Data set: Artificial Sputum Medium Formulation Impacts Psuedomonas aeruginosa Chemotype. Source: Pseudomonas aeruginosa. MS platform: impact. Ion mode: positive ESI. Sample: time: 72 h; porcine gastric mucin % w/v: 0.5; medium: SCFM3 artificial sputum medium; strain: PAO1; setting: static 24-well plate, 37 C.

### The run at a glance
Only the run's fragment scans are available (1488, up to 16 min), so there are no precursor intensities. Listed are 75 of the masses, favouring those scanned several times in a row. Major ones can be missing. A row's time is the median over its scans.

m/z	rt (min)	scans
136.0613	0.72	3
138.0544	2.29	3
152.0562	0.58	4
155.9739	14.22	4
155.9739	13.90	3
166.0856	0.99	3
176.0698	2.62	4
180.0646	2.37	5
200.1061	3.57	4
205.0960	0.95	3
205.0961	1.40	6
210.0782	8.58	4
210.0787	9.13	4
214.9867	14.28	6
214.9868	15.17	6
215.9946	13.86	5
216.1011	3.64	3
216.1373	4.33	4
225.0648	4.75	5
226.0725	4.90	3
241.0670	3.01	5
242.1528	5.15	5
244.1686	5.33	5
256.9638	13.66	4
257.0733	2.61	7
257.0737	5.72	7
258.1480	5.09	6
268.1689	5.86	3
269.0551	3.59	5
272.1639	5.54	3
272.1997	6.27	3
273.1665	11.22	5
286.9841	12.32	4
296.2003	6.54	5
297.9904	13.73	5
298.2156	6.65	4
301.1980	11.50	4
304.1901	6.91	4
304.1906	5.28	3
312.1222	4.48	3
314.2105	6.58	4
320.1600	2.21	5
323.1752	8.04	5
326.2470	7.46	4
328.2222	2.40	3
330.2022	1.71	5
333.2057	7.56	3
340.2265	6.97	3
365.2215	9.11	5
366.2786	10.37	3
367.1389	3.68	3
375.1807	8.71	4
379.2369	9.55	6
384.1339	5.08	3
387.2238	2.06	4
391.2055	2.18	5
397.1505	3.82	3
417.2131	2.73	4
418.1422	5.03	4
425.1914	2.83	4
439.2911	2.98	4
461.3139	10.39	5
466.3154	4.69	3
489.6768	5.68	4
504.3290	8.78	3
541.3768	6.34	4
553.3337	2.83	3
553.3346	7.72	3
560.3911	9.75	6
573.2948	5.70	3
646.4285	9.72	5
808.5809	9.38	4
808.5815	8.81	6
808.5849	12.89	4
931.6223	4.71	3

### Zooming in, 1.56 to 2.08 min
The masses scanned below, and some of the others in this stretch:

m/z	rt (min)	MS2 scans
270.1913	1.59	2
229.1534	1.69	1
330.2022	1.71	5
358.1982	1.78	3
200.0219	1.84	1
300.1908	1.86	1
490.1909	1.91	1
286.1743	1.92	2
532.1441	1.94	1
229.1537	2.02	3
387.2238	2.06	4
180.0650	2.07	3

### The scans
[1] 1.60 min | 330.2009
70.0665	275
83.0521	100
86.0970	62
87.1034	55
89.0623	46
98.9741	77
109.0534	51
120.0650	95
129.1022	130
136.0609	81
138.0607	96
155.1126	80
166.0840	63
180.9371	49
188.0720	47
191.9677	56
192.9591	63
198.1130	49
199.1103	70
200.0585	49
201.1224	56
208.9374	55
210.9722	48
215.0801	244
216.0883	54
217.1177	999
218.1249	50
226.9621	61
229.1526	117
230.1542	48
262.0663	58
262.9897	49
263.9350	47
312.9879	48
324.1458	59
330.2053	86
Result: Ion formula probably C15H28N3O5+.
Assigned peaks: 86.0970: C5H12N+ | 120.0650: C4H10NO3+ | 129.1022: C6H13N2O+ | 136.0609: C4H10NO4+ | 198.1130: C10H16NO3+ | 199.1103: C14H15O+ | 201.1224: C9H17N2O3+ | 217.1177: C9H17N2O4+ | 229.1526: C11H21N2O3+ | 330.2053: C15H28N3O5+ precursor
Possible structures for C15H27N3O5 [M+H]+ (probability): Ile-Pro-Thr, CCC(C)C(N)C(=O)N1CCCC1C(=O)NC(C(=O)O)C(C)O, p=0.22 | Leu-Pro-Thr, CC(C)CC(N)C(=O)N1CCCC1C(=O)NC(C(=O)O)C(C)O, p=0.09 | CCC(C)C(N)C(=O)N1CCCC1C(=O)NC(CO)C(=O)OC (in silico), p=0.03 | Thr-Pro-Ile, CCC(C)C(NC(=O)C1CCCN1C(=O)C(N)C(C)O)C(=O)O, p=0.03 | none of these, p=0.63

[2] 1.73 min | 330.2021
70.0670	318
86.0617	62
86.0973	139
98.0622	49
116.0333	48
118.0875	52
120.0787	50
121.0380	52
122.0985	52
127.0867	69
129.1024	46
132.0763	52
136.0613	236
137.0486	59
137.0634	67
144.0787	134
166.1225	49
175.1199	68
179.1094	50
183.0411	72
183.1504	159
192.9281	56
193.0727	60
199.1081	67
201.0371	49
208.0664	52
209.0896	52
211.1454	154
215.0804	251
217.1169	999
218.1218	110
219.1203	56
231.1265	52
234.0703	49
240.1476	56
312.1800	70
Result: Ion formula probably C15H28N3O5+.
Assigned peaks: 86.0973: C5H12N+ | 116.0333: C4H6NO3+ | 127.0867: C6H11N2O+ | 129.1024: C6H13N2O+ | 132.0763: C4H10N3O2+ | 136.0613: C4H10NO4+ | 166.1225: C10H16NO+ | 199.1081: C9H15N2O3+ | 217.1169: C9H17N2O4+ | 240.1476: C15H18N3+
Possible structures for C15H27N3O5 [M+H]+ (probability): Ile-Pro-Thr, CCC(C)C(N)C(=O)N1CCCC1C(=O)NC(C(=O)O)C(C)O, p=0.22 | Leu-Pro-Thr, CC(C)CC(N)C(=O)N1CCCC1C(=O)NC(C(=O)O)C(C)O, p=0.10 | CCC(C)C(N)C(=O)N1CCCC1C(=O)NC(CCO)C(=O)O (in silico), p=0.04 | none of these, p=0.64

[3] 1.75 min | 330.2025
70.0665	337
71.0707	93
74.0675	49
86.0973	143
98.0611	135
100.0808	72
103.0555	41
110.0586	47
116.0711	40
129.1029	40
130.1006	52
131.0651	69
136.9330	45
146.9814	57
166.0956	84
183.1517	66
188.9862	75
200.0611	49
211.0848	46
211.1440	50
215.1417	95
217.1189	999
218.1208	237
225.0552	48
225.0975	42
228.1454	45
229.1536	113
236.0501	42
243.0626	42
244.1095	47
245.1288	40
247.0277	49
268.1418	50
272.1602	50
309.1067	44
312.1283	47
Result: Ion formula probably C15H28N3O5+. This scan alone may not settle the call.
Assigned peaks: 86.0973: C5H12N+ | 110.0586: C6H8NO+ | 116.0711: C5H10NO2+ | 129.1029: C6H13N2O+ | 211.1440: C11H19N2O2+ | 217.1189: C9H17N2O4+ | 229.1536: C11H21N2O3+ | 245.1288: C14H17N2O2+ | 272.1602: C12H22N3O4+ (C3H6O lost)
Possible structures for C15H27N3O5 [M+H]+ (probability): Ile-Pro-Thr, CCC(C)C(N)C(=O)N1CCCC1C(=O)NC(C(=O)O)C(C)O, p=0.13 | none of these, p=0.87

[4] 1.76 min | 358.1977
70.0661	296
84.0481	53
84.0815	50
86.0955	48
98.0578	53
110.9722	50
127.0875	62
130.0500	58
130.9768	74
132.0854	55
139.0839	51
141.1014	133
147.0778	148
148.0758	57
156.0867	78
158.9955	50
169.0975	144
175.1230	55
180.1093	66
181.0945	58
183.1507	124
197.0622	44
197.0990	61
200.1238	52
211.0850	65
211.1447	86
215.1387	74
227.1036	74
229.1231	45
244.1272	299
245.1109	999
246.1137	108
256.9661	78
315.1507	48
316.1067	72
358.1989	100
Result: Ion formula probably C16H28N3O6+. This scan alone may not settle the call.
Assigned peaks: 70.0661: C4H8N+ | 84.0815: C5H10N+ | 86.0955: C5H12N+ | 127.0875: C6H11N2O+ | 130.0500: C5H8NO3+ | 141.1014: C7H13N2O+ | 147.0778: C8H9N3+• | 148.0758: C9H10NO+ | 169.0975: C8H13N2O2+ | 175.1230: C11H15N2+ | 211.0850: C13H11N2O+ | 211.1447: C11H19N2O2+ | 215.1387: C10H19N2O3+ | 227.1036: C10H15N2O4+ | 229.1231: C15H17O2+ | 244.1272: C10H18N3O4+ | 245.1109: C10H17N2O5+ | 358.1989: C16H28N3O6+ precursor
Possible structures for C16H27N3O6 [M+H]+ (probability): Ile-Pro-Glu, CCC(C)C(N)C(=O)N1CCCC1C(=O)NC(CCC(=O)O)C(=O)O, p=0.07 | Leu-Pro-Glu, CC(C)CC(N)C(=O)N1CCCC1C(=O)NC(CCC(=O)O)C(=O)O, p=0.06 | none of these, p=0.87

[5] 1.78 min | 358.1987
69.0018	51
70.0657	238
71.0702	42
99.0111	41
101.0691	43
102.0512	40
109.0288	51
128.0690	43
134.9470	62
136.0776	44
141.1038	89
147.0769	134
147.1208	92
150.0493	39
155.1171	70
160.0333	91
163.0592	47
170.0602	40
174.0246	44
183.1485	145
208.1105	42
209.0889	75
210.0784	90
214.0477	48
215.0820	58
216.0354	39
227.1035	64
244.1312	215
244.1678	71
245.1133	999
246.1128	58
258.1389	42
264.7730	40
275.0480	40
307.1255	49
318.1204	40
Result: Ion formula probably C21H28NO4+. Much of the strong signal is not assigned to this ion.

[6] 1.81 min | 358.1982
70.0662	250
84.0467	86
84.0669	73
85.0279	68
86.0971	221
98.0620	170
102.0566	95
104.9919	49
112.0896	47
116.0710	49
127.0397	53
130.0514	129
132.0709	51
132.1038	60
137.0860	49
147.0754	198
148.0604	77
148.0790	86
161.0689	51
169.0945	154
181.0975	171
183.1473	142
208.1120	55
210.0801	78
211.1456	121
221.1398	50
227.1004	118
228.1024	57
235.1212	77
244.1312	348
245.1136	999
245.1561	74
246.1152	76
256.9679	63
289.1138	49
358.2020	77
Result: Ion formula probably C16H28N3O6+. This scan alone may not settle the call.
Assigned peaks: 70.0662: C4H8N+ | 85.0279: C4H5O2+ | 86.0971: C5H12N+ | 116.0710: C5H10NO2+ | 127.0397: C6H7O3+ | 130.0514: C8H6N2+• | 147.0754: C5H11N2O3+ | 148.0604: C5H10NO4+ | 181.0975: C9H13N2O2+ | 183.1473: C10H19N2O+ | 208.1120: C15H14N+ | 227.1004: C10H15N2O4+ | 244.1312: C15H18NO2+ | 245.1136: C10H17N2O5+
Possible structures for C16H27N3O6 [M+H]+ (probability): Ile-Pro-Glu, CCC(C)C(N)C(=O)N1CCCC1C(=O)NC(CCC(=O)O)C(=O)O, p=0.11 | Leu-Pro-Glu, CC(C)CC(N)C(=O)N1CCCC1C(=O)NC(CCC(=O)O)C(=O)O, p=0.06 | Ile-Glu-Pro, CCC(C)C(N)C(=O)NC(CCC(=O)O)C(=O)N1CCCC1C(=O)O, p=0.03 | none of these, p=0.80

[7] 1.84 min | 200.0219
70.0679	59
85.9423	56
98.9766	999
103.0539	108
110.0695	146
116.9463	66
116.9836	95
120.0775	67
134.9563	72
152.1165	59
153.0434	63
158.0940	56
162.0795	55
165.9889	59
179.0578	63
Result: Likely inorganic or metal-containing ion. This scan alone may not settle the call.

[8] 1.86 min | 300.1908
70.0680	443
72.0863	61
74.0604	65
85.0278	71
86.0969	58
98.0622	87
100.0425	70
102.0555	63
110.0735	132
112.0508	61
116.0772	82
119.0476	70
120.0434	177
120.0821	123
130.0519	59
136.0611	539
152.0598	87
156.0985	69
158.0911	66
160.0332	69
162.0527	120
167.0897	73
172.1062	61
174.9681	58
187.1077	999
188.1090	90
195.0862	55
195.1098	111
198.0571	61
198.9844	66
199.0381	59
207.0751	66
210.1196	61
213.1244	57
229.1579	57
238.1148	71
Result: Ion C14H26N3O4+, likely [M+H]+ of C14H25N3O4; structure open.
Assigned peaks: 74.0604: C3H8NO+ | 85.0278: C4H5O2+ | 86.0969: C5H12N+ | 102.0555: C4H8NO2+ | 112.0508: C4H6N3O+ | 120.0434: C7H6NO+ | 136.0611: C4H10NO4+ | 158.0911: C6H12N3O2+ | 187.1077: C8H15N2O3+ | 213.1244: C10H17N2O3+ (C4H9NO lost)
Possible structures for C14H25N3O4 [M+H]+ (probability): Ile-Pro-Ala, CCC(C)C(N)C(=O)N1CCCC1C(=O)NC(C)C(=O)O, p=0.32 | Leu-Pro-Ala, CC(C)CC(N)C(=O)N1CCCC1C(=O)NC(C)C(=O)O, p=0.14 | Ala-Pro-Ile, CCC(C)C(NC(=O)C1CCCN1C(=O)C(C)N)C(=O)O, p=0.07 | none of these, p=0.47

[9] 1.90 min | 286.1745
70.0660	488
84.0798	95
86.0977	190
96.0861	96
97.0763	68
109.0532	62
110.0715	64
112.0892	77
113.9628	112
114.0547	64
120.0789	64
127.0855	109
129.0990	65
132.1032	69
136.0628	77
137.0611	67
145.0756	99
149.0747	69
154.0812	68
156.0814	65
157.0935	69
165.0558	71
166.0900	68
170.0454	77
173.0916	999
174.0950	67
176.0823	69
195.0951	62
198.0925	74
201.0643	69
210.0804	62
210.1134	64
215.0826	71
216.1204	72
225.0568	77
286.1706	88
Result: Ion C13H24N3O4+, likely [M+H]+ of C13H23N3O4; structure open.
Assigned peaks: 70.0660: C4H8N+ | 84.0798: C5H10N+ | 97.0763: C5H9N2+ | 110.0715: C5H8N3+ | 114.0547: C5H8NO2+ | 127.0855: C6H11N2O+ | 145.0756: C9H9N2+ | 154.0812: C3H12N3O4+ | 156.0814: C11H10N+ | 170.0454: C7H8NO4+ | 173.0916: C7H13N2O3+ | 210.1134: C11H16NO3+ (C2H8N2O lost)
Possible structures for C13H23N3O4 [M+H]+ (probability): Leu-Pro-Gly, CC(C)CC(N)C(=O)N1CCCC1C(=O)NCC(=O)O, p=0.22 | Ile-Pro-Gly, CCC(C)C(N)C(=O)N1CCCC1C(=O)NCC(=O)O, p=0.17 | Ile-Gly-Pro, CCC(C)C(N)C(=O)NCC(=O)N1CCCC1C(=O)O, p=0.05 | none of these, p=0.56

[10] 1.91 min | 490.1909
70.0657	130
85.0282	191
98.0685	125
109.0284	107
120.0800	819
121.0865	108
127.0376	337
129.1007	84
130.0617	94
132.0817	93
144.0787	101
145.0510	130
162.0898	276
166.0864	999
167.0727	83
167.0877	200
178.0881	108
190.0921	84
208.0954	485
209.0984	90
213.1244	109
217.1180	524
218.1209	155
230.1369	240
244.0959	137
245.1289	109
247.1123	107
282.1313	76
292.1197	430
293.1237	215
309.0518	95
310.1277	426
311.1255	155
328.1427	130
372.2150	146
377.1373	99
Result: Ion C21H32NO12+, likely [M+H]+ of C21H31NO12; structure open. Class: Carboxylic acids and derivatives.
Assigned peaks: 70.0657: C4H8N+ | 85.0282: C4H5O2+ | 109.0284: C6H5O2+ | 120.0800: C8H10N+ | 121.0865: C5H13O3+ | 127.0376: C6H7O3+ | 132.0817: C9H10N+ | 145.0510: C9H7NO+• | 162.0898: C10H12NO+ | 166.0864: C9H12NO2+ | 208.0954: C11H14NO3+ | 230.1369: C11H20NO4+ | 244.0959: C14H14NO3+ | 247.1123: C18H15O+ | 282.1313: C14H20NO5+ | 310.1277: C15H20NO6+ | 311.1255: C19H19O4+ | 372.2150: C19H32O7+•
Possible structures for C21H31NO12 [M+H]+ (probability): O=C(O)C(Cc1ccccc1)NCC1(O)OCC(O)C(OC2OC(CO)C(O)C(O)C2O)C1O, p=0.09 | O=C(O)C(Cc1ccccc1)NC1OC(CO)C(OC2OC(CO)C(O)C(O)C2O)C(O)C1O, p=0.03 | none of these, p=0.88

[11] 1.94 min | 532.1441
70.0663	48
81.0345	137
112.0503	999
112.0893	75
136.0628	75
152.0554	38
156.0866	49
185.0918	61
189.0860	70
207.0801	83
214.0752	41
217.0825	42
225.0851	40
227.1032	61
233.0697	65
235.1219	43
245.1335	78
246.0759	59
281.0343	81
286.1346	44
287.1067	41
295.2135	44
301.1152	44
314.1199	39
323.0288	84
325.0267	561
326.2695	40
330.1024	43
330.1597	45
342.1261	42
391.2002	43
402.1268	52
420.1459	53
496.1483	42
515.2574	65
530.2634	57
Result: Ion formula probably C19H27N5O11P+.
Assigned peaks: 81.0345: C5H5O+ | 112.0503: C4H6N3O+ | 156.0866: C5H10N5O+ | 189.0860: C7H13N2O4+ | 235.1219: C16H15N2+
Possible structures for C19H26N5O11P [M+H]+ (probability): Cc1cn(C2CC(OP(=O)(O)OCC3OC(n4ccc(N)nc4=O)CC3O)C(CO)O2)c(=O)[nH]c1=O, p=0.43 | none of these, p=0.57

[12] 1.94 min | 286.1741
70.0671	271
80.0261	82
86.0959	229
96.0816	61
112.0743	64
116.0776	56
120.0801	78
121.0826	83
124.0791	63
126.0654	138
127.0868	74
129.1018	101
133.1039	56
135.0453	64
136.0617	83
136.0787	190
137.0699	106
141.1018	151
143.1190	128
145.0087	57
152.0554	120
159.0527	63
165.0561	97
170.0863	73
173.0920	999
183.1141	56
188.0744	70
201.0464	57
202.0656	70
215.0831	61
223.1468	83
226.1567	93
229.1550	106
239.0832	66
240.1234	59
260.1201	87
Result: Ion C13H24N3O4+, likely [M+H]+ of C13H23N3O4; structure open.
Assigned peaks: 86.0959: C5H12N+ | 96.0816: C6H10N+ | 112.0743: C6H10NO+ | 120.0801: C8H10N+ | 126.0654: C5H8N3O+ | 127.0868: C6H11N2O+ | 129.1018: C6H13N2O+ | 137.0699: C7H9N2O+ | 141.1018: C7H13N2O+ | 173.0920: C7H13N2O3+ | 229.1550: C11H21N2O3+ (C2H3NO lost) | 240.1234: C12H18NO4+ (CH6N2 lost)
Possible structures for C13H23N3O4 [M+H]+ (probability): Ile-Pro-Gly, CCC(C)C(N)C(=O)N1CCCC1C(=O)NCC(=O)O, p=0.21 | Leu-Pro-Gly, CC(C)CC(N)C(=O)N1CCCC1C(=O)NCC(=O)O, p=0.21 | CC(C)CC(N)C(=O)NCC(=O)N1CCCC1C(=O)O, p=0.11 | none of these, p=0.47

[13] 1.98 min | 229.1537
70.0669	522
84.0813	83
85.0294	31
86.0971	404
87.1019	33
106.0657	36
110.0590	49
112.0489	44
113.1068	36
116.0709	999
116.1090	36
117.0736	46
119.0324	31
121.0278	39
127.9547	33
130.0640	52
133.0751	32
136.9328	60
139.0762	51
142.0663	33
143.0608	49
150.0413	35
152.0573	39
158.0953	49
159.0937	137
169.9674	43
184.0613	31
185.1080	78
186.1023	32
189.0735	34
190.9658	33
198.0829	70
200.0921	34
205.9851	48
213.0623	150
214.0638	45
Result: Ion C11H21N2O3+, likely [M+H]+ of C11H20N2O3; structure open.
Assigned peaks: 84.0813: C5H10N+ | 86.0971: C5H12N+ | 110.0590: C6H8NO+ | 116.0709: C5H10NO2+ | 130.0640: C9H8N+ | 139.0762: C8H11O2+ (C3H10N2O lost) | 158.0953: C11H12N+
Possible structures for C11H20N2O3 [M+H]+ (probability): H-Ile-Pro-OH, CCC(C)C(N)C(=O)N1CCCC1C(=O)O, p=0.15 | Leucylproline, CC(C)CC(N)C(=O)N1CCCC1C(=O)O, p=0.05 | none of these, p=0.80

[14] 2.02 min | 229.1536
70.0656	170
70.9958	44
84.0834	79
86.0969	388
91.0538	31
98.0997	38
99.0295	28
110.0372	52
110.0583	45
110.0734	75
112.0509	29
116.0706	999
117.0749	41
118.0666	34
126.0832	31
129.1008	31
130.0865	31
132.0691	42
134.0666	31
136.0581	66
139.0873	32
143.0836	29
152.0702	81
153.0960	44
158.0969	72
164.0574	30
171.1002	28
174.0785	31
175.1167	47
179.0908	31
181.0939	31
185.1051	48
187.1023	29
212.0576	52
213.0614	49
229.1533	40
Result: Ion C11H21N2O3+, likely [M+H]+ of C11H20N2O3; structure open.
Assigned peaks: 70.0656: C4H8N+ | 86.0969: C5H12N+ | 116.0706: C5H10NO2+ | 152.0702: C8H10NO2+ | 158.0969: C11H12N+ | 229.1533: C11H21N2O3+ precursor
Possible structures for C11H20N2O3 [M+H]+ (probability): H-Ile-Pro-OH, CCC(C)C(N)C(=O)N1CCCC1C(=O)O, p=0.23 | Leucylproline, CC(C)CC(N)C(=O)N1CCCC1C(=O)O, p=0.10 | none of these, p=0.67

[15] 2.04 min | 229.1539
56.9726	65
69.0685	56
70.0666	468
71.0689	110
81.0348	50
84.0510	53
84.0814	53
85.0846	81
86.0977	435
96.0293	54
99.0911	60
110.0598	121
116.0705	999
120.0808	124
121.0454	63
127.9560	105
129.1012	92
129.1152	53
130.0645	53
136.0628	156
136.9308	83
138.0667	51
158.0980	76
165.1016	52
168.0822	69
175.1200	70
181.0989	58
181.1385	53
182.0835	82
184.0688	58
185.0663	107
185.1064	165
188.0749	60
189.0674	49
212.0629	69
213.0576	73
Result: Tentatively H-Ile-Pro-OH, CCC(C)C(N)C(=O)N1CCCC1C(=O)O or a related isomer (C11H20N2O3, [M+H]+).

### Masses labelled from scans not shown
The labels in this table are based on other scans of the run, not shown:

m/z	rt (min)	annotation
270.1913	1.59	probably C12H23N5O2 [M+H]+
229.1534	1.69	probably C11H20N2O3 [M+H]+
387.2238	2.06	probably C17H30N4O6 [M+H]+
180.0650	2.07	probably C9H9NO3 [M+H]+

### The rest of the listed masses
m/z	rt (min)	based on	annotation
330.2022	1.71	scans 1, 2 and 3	tentatively C15H28N3O5+
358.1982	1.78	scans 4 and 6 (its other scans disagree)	tentatively C16H28N3O6+
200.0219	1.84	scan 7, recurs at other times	probably an inorganic or metal-containing ion (perhaps background, or a peak's tail)
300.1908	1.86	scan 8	probably C14H25N3O4 [M+H]+
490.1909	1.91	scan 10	probably C21H31NO12 [M+H]+
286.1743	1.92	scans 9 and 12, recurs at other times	probably C13H23N3O4 [M+H]+ (perhaps background, or a peak's tail)
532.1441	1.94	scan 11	tentatively C19H27N5O11P+
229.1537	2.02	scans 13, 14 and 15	tentatively H-Ile-Pro-OH or an isomer, C11H20N2O3 [M+H]+